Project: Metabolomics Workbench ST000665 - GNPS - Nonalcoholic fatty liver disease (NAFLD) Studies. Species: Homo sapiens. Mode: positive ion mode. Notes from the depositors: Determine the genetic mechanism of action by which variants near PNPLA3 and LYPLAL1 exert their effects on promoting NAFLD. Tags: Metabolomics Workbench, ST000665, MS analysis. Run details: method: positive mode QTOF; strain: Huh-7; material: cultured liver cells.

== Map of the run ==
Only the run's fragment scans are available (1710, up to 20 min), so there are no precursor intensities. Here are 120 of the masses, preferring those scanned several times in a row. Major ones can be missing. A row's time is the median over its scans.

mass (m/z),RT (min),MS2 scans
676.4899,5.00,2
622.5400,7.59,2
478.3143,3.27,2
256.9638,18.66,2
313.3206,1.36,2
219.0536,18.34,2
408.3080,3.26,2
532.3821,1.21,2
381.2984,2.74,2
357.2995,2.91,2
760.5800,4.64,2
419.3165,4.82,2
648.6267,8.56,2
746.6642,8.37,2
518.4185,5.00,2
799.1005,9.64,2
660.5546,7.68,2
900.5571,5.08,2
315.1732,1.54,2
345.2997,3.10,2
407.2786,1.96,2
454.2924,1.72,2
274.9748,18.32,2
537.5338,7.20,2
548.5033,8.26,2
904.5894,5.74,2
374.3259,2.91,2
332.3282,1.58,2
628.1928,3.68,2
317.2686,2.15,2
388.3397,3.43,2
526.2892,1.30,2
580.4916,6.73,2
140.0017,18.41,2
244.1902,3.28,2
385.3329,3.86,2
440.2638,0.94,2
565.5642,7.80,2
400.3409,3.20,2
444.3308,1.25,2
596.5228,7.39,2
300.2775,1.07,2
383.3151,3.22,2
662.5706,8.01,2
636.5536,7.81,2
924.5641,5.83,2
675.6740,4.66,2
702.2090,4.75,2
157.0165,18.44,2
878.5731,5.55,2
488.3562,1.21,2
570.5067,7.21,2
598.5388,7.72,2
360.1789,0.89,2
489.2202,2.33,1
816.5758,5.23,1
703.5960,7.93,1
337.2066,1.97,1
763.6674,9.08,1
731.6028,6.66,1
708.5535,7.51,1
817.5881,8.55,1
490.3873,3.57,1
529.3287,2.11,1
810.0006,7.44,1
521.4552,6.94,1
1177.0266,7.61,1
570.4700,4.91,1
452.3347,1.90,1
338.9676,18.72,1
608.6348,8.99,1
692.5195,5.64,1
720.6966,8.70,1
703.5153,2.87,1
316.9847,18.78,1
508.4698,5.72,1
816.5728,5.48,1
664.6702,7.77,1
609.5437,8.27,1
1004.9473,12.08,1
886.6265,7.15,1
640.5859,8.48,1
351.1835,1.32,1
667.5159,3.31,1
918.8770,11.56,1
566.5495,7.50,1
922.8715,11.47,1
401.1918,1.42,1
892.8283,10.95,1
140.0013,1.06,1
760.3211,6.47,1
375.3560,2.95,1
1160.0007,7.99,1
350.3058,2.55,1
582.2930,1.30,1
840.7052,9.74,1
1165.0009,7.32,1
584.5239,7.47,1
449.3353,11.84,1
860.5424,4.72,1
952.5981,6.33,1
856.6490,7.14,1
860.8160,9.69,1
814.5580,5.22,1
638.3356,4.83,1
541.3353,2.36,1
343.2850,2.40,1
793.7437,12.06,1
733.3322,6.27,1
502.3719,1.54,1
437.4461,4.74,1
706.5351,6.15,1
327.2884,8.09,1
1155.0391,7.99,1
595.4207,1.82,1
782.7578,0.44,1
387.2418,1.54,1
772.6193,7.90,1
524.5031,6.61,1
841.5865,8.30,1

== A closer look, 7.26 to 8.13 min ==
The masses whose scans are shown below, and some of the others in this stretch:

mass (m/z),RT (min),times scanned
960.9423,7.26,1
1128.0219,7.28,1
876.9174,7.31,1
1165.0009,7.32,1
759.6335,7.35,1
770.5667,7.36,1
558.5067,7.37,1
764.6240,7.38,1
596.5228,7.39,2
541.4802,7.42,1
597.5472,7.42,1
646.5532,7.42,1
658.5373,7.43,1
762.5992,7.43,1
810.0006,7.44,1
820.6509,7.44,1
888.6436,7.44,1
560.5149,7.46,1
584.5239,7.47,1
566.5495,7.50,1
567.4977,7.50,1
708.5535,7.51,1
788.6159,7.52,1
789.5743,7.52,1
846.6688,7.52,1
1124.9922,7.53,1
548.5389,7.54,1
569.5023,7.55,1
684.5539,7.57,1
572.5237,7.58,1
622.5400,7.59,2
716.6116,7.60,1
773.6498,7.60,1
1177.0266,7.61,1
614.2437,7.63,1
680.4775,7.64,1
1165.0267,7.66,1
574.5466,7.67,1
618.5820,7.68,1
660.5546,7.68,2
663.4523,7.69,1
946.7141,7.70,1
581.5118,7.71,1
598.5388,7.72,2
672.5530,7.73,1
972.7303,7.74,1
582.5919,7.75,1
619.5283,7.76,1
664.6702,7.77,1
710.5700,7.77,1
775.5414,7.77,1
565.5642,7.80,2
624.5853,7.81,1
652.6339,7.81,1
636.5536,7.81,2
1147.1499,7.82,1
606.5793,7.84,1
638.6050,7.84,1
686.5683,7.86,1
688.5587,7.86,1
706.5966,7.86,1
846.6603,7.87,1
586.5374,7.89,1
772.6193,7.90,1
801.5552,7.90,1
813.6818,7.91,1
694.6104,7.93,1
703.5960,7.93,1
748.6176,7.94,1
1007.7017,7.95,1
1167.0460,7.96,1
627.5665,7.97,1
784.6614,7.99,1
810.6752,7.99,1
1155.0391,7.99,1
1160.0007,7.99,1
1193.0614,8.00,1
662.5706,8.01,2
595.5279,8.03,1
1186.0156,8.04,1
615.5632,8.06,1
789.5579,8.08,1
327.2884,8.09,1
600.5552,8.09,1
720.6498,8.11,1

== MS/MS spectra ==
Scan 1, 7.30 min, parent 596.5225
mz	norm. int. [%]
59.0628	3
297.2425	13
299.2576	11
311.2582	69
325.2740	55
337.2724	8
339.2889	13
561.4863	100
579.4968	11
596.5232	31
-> DG 16:1_17:1, C36H66O5, [M+NH4]+; diacylglycerol by its class-specific fragments. Double-bond positions are not determined.
Peaks: 297.2425 C18H33O3+; 299.2576 C18H35O3+; 311.2582 C19H35O3+; 325.2740 C20H37O3+; 337.2724 C21H37O3+; 339.2889 C21H39O3+; 561.4863 C36H65O4+; 579.4968 C36H67O5+; 596.5232 C36H70NO5+ precursor

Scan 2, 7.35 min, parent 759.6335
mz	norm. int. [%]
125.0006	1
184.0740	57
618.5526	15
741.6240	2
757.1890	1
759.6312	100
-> [M+H]+ of SM 38:1;O2, C43H87N2O6P (rule-based lipid annotation). Only the total of carbons and double bonds is known.
Peaks: 184.0740 C5H15NO4P+; 759.6312 C43H88N2O6P+ precursor

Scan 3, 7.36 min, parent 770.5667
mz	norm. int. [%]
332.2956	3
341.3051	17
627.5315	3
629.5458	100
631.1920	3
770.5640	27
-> Lipid: PE 38:3 (C43H80NO8P, [M+H]+). Only the total of carbons and double bonds is known.
Peaks: 341.3051 C21H41O3+; 770.5640 C43H81NO8P+ precursor

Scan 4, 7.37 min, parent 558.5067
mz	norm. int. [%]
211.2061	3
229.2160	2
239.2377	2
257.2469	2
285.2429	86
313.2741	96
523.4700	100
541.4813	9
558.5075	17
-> diacylglycerol; DG 14:0_16:0; C33H64O5; [M+NH4]+. Branching and the place of the chain on the backbone are not determined.
Peaks: 285.2429 C17H33O3+; 313.2741 C19H37O3+; 523.4700 C33H63O4+; 541.4813 C33H65O5+; 558.5075 C33H68NO5+ precursor

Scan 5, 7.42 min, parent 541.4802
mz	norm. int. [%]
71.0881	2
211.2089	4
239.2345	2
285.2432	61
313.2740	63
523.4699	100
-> Comes out with scan 4, and the two masses fit one molecule, C33H64O5, as [M+NH4]+ there and [M+H]+ here. The ion is then C33H65O5+.
Peaks: 285.2432 C17H33O3+; 313.2740 C19H37O3+; 523.4699 C33H63O4+

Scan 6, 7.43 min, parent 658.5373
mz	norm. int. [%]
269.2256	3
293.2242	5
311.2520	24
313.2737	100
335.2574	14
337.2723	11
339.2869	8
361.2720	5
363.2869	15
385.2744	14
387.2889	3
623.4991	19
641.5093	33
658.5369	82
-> Fragments are those of a diacylglycerol. Mass fits DG 38:6, C41H68O5, as [M+NH4]+. Sum composition; the individual chains are not resolved.
Peaks: 293.2242 C22H29+; 313.2737 C19H37O3+; 335.2574 C21H35O3+; 337.2723 C21H37O3+; 339.2869 C21H39O3+; 361.2720 C23H37O3+; 363.2869 C23H39O3+; 385.2744 C25H37O3+; 623.4991 C41H67O4+; 641.5093 C41H69O5+; 658.5369 C41H72NO5+ precursor

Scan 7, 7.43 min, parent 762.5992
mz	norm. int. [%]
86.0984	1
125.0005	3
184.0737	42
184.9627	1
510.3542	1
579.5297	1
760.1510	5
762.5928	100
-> phosphatidylcholine; PC 34:0; C42H84NO8P; [M+H]+.
Peaks: 125.0005 C2H6O4P+; 184.0737 C5H15NO4P+; 762.5928 C42H85NO8P+ precursor

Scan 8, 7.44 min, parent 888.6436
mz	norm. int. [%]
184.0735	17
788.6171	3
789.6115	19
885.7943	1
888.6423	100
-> Ion formula C52H91NO8P+; adduct and structure open. (p = 0.90).
Peaks: 184.0735 C5H15NO4P+; 888.6423 C52H91NO8P+ precursor

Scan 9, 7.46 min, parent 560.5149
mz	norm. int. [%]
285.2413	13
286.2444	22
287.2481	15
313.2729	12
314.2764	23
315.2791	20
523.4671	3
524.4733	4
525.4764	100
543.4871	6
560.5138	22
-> Candidate ion formulas, none certain: C35H66N3O2+, score 0.31.

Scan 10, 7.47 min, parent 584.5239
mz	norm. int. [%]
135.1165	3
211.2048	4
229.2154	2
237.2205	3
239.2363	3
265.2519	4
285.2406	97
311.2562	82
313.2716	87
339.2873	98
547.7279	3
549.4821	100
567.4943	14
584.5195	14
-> Fragments are those of a diacylglycerol. Mass fits DG 32:1, C35H66O5, as [M+NH4]+. Only the total of carbons and double bonds is known.
Peaks: 211.2048 C14H27O+; 285.2406 C17H33O3+; 311.2562 C19H35O3+; 313.2716 C19H37O3+; 339.2873 C21H39O3+; 567.4943 C35H67O5+; 584.5195 C35H70NO5+ precursor

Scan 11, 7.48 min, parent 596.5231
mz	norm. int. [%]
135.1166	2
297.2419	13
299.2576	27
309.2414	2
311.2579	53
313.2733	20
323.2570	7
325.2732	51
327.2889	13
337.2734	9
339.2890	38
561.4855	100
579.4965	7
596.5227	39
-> Level 3: DG 33:2 | C36H66O5 | [M+NH4]+. Sum composition; the individual chains are not resolved.
Peaks: 297.2419 C18H33O3+; 299.2576 C18H35O3+; 311.2579 C19H35O3+; 313.2733 C19H37O3+; 323.2570 C20H35O3+; 325.2732 C20H37O3+; 327.2889 C20H39O3+; 337.2734 C21H37O3+; 339.2890 C21H39O3+; 561.4855 C36H65O4+; 579.4965 C36H67O5+; 596.5227 C36H70NO5+ precursor

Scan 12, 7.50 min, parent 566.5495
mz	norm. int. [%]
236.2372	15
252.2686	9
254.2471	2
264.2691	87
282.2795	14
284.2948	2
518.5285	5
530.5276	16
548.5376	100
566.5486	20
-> [M+H]+ of Cer 18:1;O2/18:0, C36H71NO3 (rule-based lipid annotation).
Peaks: 236.2372 C16H30N+; 252.2686 C17H34N+; 264.2691 C18H34N+; 282.2795 C18H36NO+; 518.5285 C35H68NO+; 530.5276 C36H68NO+; 548.5376 C36H70NO2+; 566.5486 C36H72NO3+ precursor

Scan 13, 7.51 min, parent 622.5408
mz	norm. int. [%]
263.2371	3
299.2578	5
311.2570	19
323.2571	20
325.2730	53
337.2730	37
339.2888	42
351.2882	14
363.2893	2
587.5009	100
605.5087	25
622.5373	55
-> [M+NH4]+ of DG 35:3, C38H68O5 (rule-based lipid annotation). Only the total of carbons and double bonds is known.
Peaks: 299.2578 C18H35O3+; 311.2570 C19H35O3+; 323.2571 C20H35O3+; 325.2730 C20H37O3+; 337.2730 C21H37O3+; 339.2888 C21H39O3+; 351.2882 C22H39O3+; 587.5009 C38H67O4+; 622.5373 C38H72NO5+ precursor

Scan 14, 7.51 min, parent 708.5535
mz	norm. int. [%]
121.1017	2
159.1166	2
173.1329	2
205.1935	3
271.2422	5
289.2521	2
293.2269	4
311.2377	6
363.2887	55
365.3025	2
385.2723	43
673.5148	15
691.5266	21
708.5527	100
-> Fragments are those of a diacylglycerol. Mass fits DG 20:3_22:6, C45H70O5, as [M+NH4]+. Double-bond positions are not determined.
Peaks: 271.2422 C20H31+; 289.2521 C20H33O+; 293.2269 C22H29+; 311.2377 C22H31O+; 363.2887 C23H39O3+; 385.2723 C25H37O3+; 673.5148 C45H69O4+; 691.5266 C45H71O5+; 708.5527 C45H74NO5+ precursor

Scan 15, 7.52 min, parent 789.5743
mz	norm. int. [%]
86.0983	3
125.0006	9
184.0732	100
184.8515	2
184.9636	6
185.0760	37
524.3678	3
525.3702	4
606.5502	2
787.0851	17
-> Best ion formula, uncertain: C42H82N2O9P+. (p = 0.82).
Peaks: 125.0006 C2H6O4P+; 184.0732 C5H15NO4P+; 525.3702 C30H54O5P+

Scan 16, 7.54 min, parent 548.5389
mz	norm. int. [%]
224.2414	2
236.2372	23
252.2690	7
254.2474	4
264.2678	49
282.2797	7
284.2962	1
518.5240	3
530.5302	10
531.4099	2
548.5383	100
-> Appears at about the same time as scan 12, and together they fit one molecule, C36H71NO3, as [M+H]+ there and [M+H-H2O]+ here. So this ion is probably C36H70NO2+.
Peaks: 236.2372 C16H30N+; 252.2690 C17H34N+; 254.2474 C16H32NO+; 264.2678 C18H34N+; 282.2797 C18H36NO+; 530.5302 C36H68NO+; 548.5383 C36H70NO2+ precursor

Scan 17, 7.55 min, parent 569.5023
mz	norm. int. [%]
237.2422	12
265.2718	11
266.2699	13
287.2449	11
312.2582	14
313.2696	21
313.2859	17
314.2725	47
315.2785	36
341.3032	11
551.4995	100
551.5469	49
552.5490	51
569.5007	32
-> Best ion formula, uncertain: C35H67O5+. The selected precursor is its M+2 isotope peak.

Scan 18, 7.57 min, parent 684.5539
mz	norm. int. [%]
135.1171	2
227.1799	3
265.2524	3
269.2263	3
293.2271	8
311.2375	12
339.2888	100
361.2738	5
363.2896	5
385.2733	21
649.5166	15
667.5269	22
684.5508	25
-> Fragments are those of a diacylglycerol. Mass fits DG 18:1_22:6, C43H70O5, as [M+NH4]+.
Peaks: 293.2271 C22H29+; 311.2375 C22H31O+; 339.2888 C21H39O3+; 361.2738 C23H37O3+; 363.2896 C23H39O3+; 385.2733 C25H37O3+; 649.5166 C43H69O4+; 667.5269 C43H71O5+; 684.5508 C43H74NO5+ precursor

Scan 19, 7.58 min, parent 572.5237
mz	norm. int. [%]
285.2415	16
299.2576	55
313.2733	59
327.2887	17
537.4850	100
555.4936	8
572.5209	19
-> [M+NH4]+ of DG 15:0_16:0, C34H66O5 (rule-based lipid annotation).
Peaks: 285.2415 C17H33O3+; 299.2576 C18H35O3+; 313.2733 C19H37O3+; 327.2887 C20H39O3+; 537.4850 C34H65O4+; 572.5209 C34H70NO5+ precursor

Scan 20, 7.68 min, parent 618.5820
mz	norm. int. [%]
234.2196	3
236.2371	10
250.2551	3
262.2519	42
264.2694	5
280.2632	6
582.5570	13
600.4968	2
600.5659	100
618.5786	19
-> Ion formula C40H76NO3+; adduct and structure open.

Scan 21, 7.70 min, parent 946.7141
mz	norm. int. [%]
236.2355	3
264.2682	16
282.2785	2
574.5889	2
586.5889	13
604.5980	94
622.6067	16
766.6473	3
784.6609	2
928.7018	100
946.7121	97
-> Likely formula C52H99NO13 ([M+H]+, ion C52H100NO13+). (p = 1.00).
Peaks: 264.2682 C18H34N+; 586.5889 C40H76NO+; 604.5980 C40H78NO2+; 928.7018 C52H98NO12+; 946.7121 C52H100NO13+ precursor

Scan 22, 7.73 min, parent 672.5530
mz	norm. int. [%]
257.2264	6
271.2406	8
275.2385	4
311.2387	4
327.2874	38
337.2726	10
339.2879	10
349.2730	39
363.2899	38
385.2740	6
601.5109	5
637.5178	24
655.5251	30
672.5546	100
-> [M+NH4]+ of DG 39:6, C42H70O5 (rule-based lipid annotation). Sum composition; the individual chains are not resolved.
Peaks: 257.2264 C19H29+; 271.2406 C20H31+; 275.2385 C19H31O+; 311.2387 C22H31O+; 327.2874 C20H39O3+; 337.2726 C21H37O3+; 339.2879 C21H39O3+; 349.2730 C22H37O3+; 363.2899 C23H39O3+; 385.2740 C25H37O3+; 637.5178 C42H69O4+; 655.5251 C42H71O5+; 672.5546 C42H74NO5+ precursor

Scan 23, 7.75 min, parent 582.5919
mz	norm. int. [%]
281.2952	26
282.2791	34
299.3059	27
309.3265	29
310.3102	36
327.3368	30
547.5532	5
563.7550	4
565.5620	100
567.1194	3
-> Ion formula C36H76N3O2+; adduct and structure open. (p = 0.99).
Peaks: 281.2952 C18H37N2+; 282.2791 C18H36NO+; 299.3059 C18H39N2O+; 309.3265 C20H41N2+; 310.3102 C20H40NO+; 327.3368 C20H43N2O+; 547.5532 C36H71N2O+

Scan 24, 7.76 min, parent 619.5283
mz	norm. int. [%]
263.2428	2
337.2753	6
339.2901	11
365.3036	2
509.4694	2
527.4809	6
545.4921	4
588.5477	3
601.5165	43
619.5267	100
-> Ion formula C39H71O5+; adduct and structure open. (p = 1.00).
Peaks: 337.2753 C21H37O3+; 339.2901 C21H39O3+; 509.4694 C36H61O+; 527.4809 C36H63O2+; 545.4921 C36H65O3+; 601.5165 C39H69O4+; 619.5267 C39H71O5+ precursor

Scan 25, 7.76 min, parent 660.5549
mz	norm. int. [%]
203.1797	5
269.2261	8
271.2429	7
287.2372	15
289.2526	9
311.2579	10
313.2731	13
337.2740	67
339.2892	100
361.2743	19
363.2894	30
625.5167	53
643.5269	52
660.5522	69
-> Level 3: DG 38:5 | C41H70O5 | [M+NH4]+.
Peaks: 203.1797 C15H23+; 269.2261 C20H29+; 271.2429 C20H31+; 287.2372 C20H31O+; 289.2526 C20H33O+; 311.2579 C19H35O3+; 313.2731 C19H37O3+; 337.2740 C21H37O3+; 339.2892 C21H39O3+; 361.2743 C23H37O3+; 363.2894 C23H39O3+; 625.5167 C41H69O4+; 643.5269 C41H71O5+; 660.5522 C41H74NO5+ precursor

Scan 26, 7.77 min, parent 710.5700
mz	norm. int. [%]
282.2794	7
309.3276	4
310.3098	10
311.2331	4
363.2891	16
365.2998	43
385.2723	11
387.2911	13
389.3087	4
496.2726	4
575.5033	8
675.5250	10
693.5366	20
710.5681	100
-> Ion formula C45H76NO5+; adduct and structure open. A better scan would help confirm this.

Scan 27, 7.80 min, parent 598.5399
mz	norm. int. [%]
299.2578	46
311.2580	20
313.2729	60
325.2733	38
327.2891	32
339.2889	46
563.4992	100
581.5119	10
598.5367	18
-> Fragments are those of a diacylglycerol. Mass fits DG 33:1, C36H68O5, as [M+NH4]+. Sum composition; the individual chains are not resolved.
Peaks: 299.2578 C18H35O3+; 311.2580 C19H35O3+; 313.2729 C19H37O3+; 325.2733 C20H37O3+; 327.2891 C20H39O3+; 339.2889 C21H39O3+; 563.4992 C36H67O4+; 581.5119 C36H69O5+; 598.5367 C36H72NO5+ precursor

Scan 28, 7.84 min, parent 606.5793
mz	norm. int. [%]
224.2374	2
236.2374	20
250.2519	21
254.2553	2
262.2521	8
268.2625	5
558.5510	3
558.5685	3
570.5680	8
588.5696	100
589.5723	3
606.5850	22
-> A weak lead: Cer 39:2;O2, C39H75NO3, [M+H]+. (p = 0.55).
Peaks: 236.2374 C16H30N+; 250.2519 C17H32N+; 262.2521 C18H32N+; 268.2625 C17H34NO+; 588.5696 C39H74NO2+; 606.5850 C39H76NO3+ precursor

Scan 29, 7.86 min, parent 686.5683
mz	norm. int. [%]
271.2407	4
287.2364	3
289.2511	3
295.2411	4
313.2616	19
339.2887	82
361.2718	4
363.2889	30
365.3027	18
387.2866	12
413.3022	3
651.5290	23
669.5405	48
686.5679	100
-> Ion formula C43H76NO5+; adduct and structure open. (p = 1.00).
Peaks: 271.2407 C20H31+; 295.2411 C22H31+; 339.2887 C21H39O3+; 361.2718 C23H37O3+; 363.2889 C23H39O3+; 365.3027 C23H41O3+; 387.2866 C25H39O3+; 669.5405 C43H73O5+; 686.5679 C43H76NO5+ precursor

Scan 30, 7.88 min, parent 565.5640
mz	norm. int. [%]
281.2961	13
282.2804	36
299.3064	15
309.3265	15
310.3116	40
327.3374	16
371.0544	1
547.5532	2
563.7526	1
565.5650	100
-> [M+H]+ of C36H72N2O2; probably N-[2-(hexadecanoylamino)ethyl]octadecanamide, CCCCCCCCCCCCCCCCCC(=O)NCCNC(=O)CCCCCCCCCCCCCCC or a near isomer. (p = 0.73).
Peaks: 281.2961 C18H37N2+; 282.2804 C18H36NO+; 299.3064 C18H39N2O+; 309.3265 C20H41N2+; 310.3116 C20H40NO+; 327.3374 C20H43N2O+; 547.5532 C36H71N2O+; 565.5650 C36H73N2O2+ precursor

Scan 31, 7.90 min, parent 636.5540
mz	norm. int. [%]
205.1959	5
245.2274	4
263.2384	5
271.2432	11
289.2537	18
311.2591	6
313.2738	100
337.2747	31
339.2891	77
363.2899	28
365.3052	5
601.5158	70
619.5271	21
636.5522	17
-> DG 36:3, C39H70O5, [M+NH4]+; diacylglycerol by its class-specific fragments.
Peaks: 205.1959 C15H25+; 245.2274 C18H29+; 263.2384 C18H31O+; 271.2432 C20H31+; 289.2537 C20H33O+; 311.2591 C19H35O3+; 313.2738 C19H37O3+; 337.2747 C21H37O3+; 339.2891 C21H39O3+; 363.2899 C23H39O3+; 365.3052 C23H41O3+; 601.5158 C39H69O4+; 619.5271 C39H71O5+; 636.5522 C39H74NO5+ precursor

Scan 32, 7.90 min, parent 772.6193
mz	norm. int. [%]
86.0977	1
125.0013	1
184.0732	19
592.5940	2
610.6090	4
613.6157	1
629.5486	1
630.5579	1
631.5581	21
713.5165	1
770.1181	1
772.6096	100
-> ether phosphatidylcholine; PC O-36:2; C44H86NO7P; [M+H]+.
Peaks: 184.0732 C5H15NO4P+; 630.5579 C37H77NO4P+

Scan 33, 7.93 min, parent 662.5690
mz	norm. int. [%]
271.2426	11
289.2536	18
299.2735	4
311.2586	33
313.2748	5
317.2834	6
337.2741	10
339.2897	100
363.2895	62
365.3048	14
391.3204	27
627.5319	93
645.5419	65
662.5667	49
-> DG 38:4, C41H72O5, [M+NH4]+; diacylglycerol by its class-specific fragments. Only the total of carbons and double bonds is known.
Peaks: 271.2426 C20H31+; 289.2536 C20H33O+; 311.2586 C19H35O3+; 313.2748 C19H37O3+; 317.2834 C22H37O+; 337.2741 C21H37O3+; 339.2897 C21H39O3+; 363.2895 C23H39O3+; 365.3048 C23H41O3+; 391.3204 C25H43O3+; 627.5319 C41H71O4+; 645.5419 C41H73O5+; 662.5667 C41H76NO5+ precursor

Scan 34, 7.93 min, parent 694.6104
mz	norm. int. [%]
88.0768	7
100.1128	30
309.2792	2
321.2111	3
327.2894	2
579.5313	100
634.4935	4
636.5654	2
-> Fragments with one fitting formula: 100.1128 C6H14N+, 88.0768 C4H10NO+.

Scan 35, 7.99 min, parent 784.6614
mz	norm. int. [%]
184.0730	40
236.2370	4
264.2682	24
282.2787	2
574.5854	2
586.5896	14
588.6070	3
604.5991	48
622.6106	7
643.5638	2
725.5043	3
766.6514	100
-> Precursor loses H2O to 766.6514, C6H12O6 to 604.5991.

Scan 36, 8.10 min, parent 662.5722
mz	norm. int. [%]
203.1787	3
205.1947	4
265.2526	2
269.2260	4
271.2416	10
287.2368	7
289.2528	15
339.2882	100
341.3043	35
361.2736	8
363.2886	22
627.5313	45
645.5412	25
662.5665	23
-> Lipid: DG 38:4 (C41H72O5, [M+NH4]+).
Peaks: 205.1947 C15H25+; 269.2260 C20H29+; 271.2416 C20H31+; 287.2368 C20H31O+; 289.2528 C20H33O+; 339.2882 C21H39O3+; 341.3043 C21H41O3+; 361.2736 C23H37O3+; 363.2886 C23H39O3+; 627.5313 C41H71O4+; 645.5412 C41H73O5+; 662.5665 C41H76NO5+ precursor

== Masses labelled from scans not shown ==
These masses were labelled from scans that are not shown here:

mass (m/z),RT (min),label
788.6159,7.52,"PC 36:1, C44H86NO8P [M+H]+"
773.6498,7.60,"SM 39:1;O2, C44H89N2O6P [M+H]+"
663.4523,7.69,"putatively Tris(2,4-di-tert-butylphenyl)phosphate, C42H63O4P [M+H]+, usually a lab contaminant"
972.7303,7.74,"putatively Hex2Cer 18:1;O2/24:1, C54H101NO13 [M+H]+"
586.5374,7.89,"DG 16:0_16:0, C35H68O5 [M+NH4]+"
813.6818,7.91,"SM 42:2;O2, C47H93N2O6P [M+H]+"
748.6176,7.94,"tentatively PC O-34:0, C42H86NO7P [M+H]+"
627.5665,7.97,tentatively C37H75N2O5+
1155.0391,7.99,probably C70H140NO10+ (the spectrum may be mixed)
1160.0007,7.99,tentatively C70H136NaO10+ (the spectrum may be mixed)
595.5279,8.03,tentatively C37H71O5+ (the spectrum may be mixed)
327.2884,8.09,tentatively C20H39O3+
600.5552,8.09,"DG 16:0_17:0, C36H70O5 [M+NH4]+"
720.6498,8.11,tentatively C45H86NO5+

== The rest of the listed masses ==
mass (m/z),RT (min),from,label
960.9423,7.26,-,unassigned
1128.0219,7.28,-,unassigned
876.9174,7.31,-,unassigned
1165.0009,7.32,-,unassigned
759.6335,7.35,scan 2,"SM 38:1;O2, C43H87N2O6P [M+H]+"
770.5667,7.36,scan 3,"PE 38:3, C43H80NO8P [M+H]+"
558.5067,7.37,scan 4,"DG 14:0_16:0, C33H64O5 [M+NH4]+"
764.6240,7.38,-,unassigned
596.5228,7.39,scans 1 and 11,"DG 16:1_17:1, C36H66O5 [M+NH4]+"
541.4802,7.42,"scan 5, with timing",probably [M+H]+ of the molecule that gives 558.5067 (DG 14:0_16:0)
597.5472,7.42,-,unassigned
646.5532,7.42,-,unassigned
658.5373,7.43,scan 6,"DG 38:6, C41H68O5 [M+NH4]+"
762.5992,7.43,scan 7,"PC 34:0, C42H84NO8P [M+H]+"
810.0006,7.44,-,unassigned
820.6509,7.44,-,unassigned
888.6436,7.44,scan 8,C52H91NO8P+
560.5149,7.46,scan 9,unassigned
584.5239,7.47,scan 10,"DG 32:1, C35H66O5 [M+NH4]+"
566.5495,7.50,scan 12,"Cer 18:1;O2/18:0, C36H71NO3 [M+H]+"
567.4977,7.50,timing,probably [M+H]+ of the molecule that gives 584.5239 (DG 32:1)
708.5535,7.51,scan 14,"DG 20:3_22:6, C45H70O5 [M+NH4]+"
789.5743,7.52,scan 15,tentatively C42H82N2O9P+
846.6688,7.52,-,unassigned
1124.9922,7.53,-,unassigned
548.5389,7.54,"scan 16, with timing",probably [M+H-H2O]+ of the molecule that gives 566.5495 (Cer 18:1;O2/18:0)
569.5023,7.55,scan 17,perhaps an isotope peak of C35H67O5+
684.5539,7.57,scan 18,"DG 18:1_22:6, C43H70O5 [M+NH4]+"
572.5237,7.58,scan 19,"DG 15:0_16:0, C34H66O5 [M+NH4]+"
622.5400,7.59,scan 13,"DG 35:3, C38H68O5 [M+NH4]+"
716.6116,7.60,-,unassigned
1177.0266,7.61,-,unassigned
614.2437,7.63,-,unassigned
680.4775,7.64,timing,"probably [M+NH4]+ of the molecule that gives 663.4523 (putatively Tris(2,4-di-tert-butylphenyl)phosphate), usually a lab contaminant"
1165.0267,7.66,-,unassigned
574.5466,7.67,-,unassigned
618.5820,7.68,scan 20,probably C40H76NO3+
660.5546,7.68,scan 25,"DG 38:5, C41H70O5 [M+NH4]+"
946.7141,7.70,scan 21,probably C52H99NO13 [M+H]+
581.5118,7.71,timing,probably [M+H]+ of the molecule that gives 598.5388 (DG 33:1)
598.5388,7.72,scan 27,"DG 33:1, C36H68O5 [M+NH4]+"
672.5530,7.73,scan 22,"DG 39:6, C42H70O5 [M+NH4]+"
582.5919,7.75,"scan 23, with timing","probably [M+NH4]+ of the molecule that gives 565.5642 (likely N-[2-(hexadecanoylamino)ethyl]octadecanamide or an isomer), usually a lab contaminant"
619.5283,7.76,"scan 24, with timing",probably [M+H]+ of the molecule that gives 636.5536 (DG 36:3)
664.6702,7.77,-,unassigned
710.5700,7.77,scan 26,probably C45H76NO5+
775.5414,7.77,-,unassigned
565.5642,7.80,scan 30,"likely N-[2-(hexadecanoylamino)ethyl]octadecanamide or an isomer, C36H72N2O2 [M+H]+, usually a lab contaminant"
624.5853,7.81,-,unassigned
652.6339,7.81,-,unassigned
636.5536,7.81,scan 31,"DG 36:3, C39H70O5 [M+NH4]+"
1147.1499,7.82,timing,"probably [2M+NH4]+ of the molecule that gives 565.5642 (likely N-[2-(hexadecanoylamino)ethyl]octadecanamide or an isomer), usually a lab contaminant"
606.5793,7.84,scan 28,"tentatively Cer 39:2;O2, C39H75NO3 [M+H]+"
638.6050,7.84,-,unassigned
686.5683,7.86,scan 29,C43H76NO5+
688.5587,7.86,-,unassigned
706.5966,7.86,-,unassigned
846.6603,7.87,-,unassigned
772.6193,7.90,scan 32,"PC O-36:2, C44H86NO7P [M+H]+"
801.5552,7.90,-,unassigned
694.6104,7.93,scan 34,unassigned
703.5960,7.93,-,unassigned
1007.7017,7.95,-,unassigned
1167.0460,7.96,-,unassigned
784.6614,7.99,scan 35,unassigned
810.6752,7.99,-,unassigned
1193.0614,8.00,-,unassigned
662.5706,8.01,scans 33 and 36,"DG 38:4, C41H72O5 [M+NH4]+"
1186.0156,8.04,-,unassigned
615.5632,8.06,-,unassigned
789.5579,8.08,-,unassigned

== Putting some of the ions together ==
- At 7.37 min, 2 masses probably come from one molecule, DG 14:0_16:0 (C33H64O5): 558.5067 [M+NH4]+ and 541.4802 [M+H]+.
- At 7.47 min, 2 masses probably come from one molecule, DG 32:1 (C35H66O5): 584.5239 [M+NH4]+ and 567.4977 [M+H]+.
- At 7.50 min, 2 masses probably come from one molecule, Cer 18:1;O2/18:0 (C36H71NO3): 566.5495 [M+H]+ and 548.5389 [M+H-H2O]+.
- At 7.69 min, 2 masses probably come from one molecule, putatively Tris(2,4-di-tert-butylphenyl)phosphate (C42H63O4P), usually a lab contaminant: 663.4523 [M+H]+ and 680.4775 [M+NH4]+.
- At 7.72 min, 2 masses probably come from one molecule, DG 33:1 (C36H68O5): 598.5388 [M+NH4]+ and 581.5118 [M+H]+.
- At 7.80 min, 3 masses probably come from one molecule, likely N-[2-(hexadecanoylamino)ethyl]octadecanamide or an isomer (C36H72N2O2), usually a lab contaminant: 565.5642 [M+H]+, 582.5919 [M+NH4]+ and 1147.1499 [2M+NH4]+.
- At 7.81 min, 2 masses probably come from one molecule, DG 36:3 (C39H70O5): 636.5536 [M+NH4]+ and 619.5283 [M+H]+.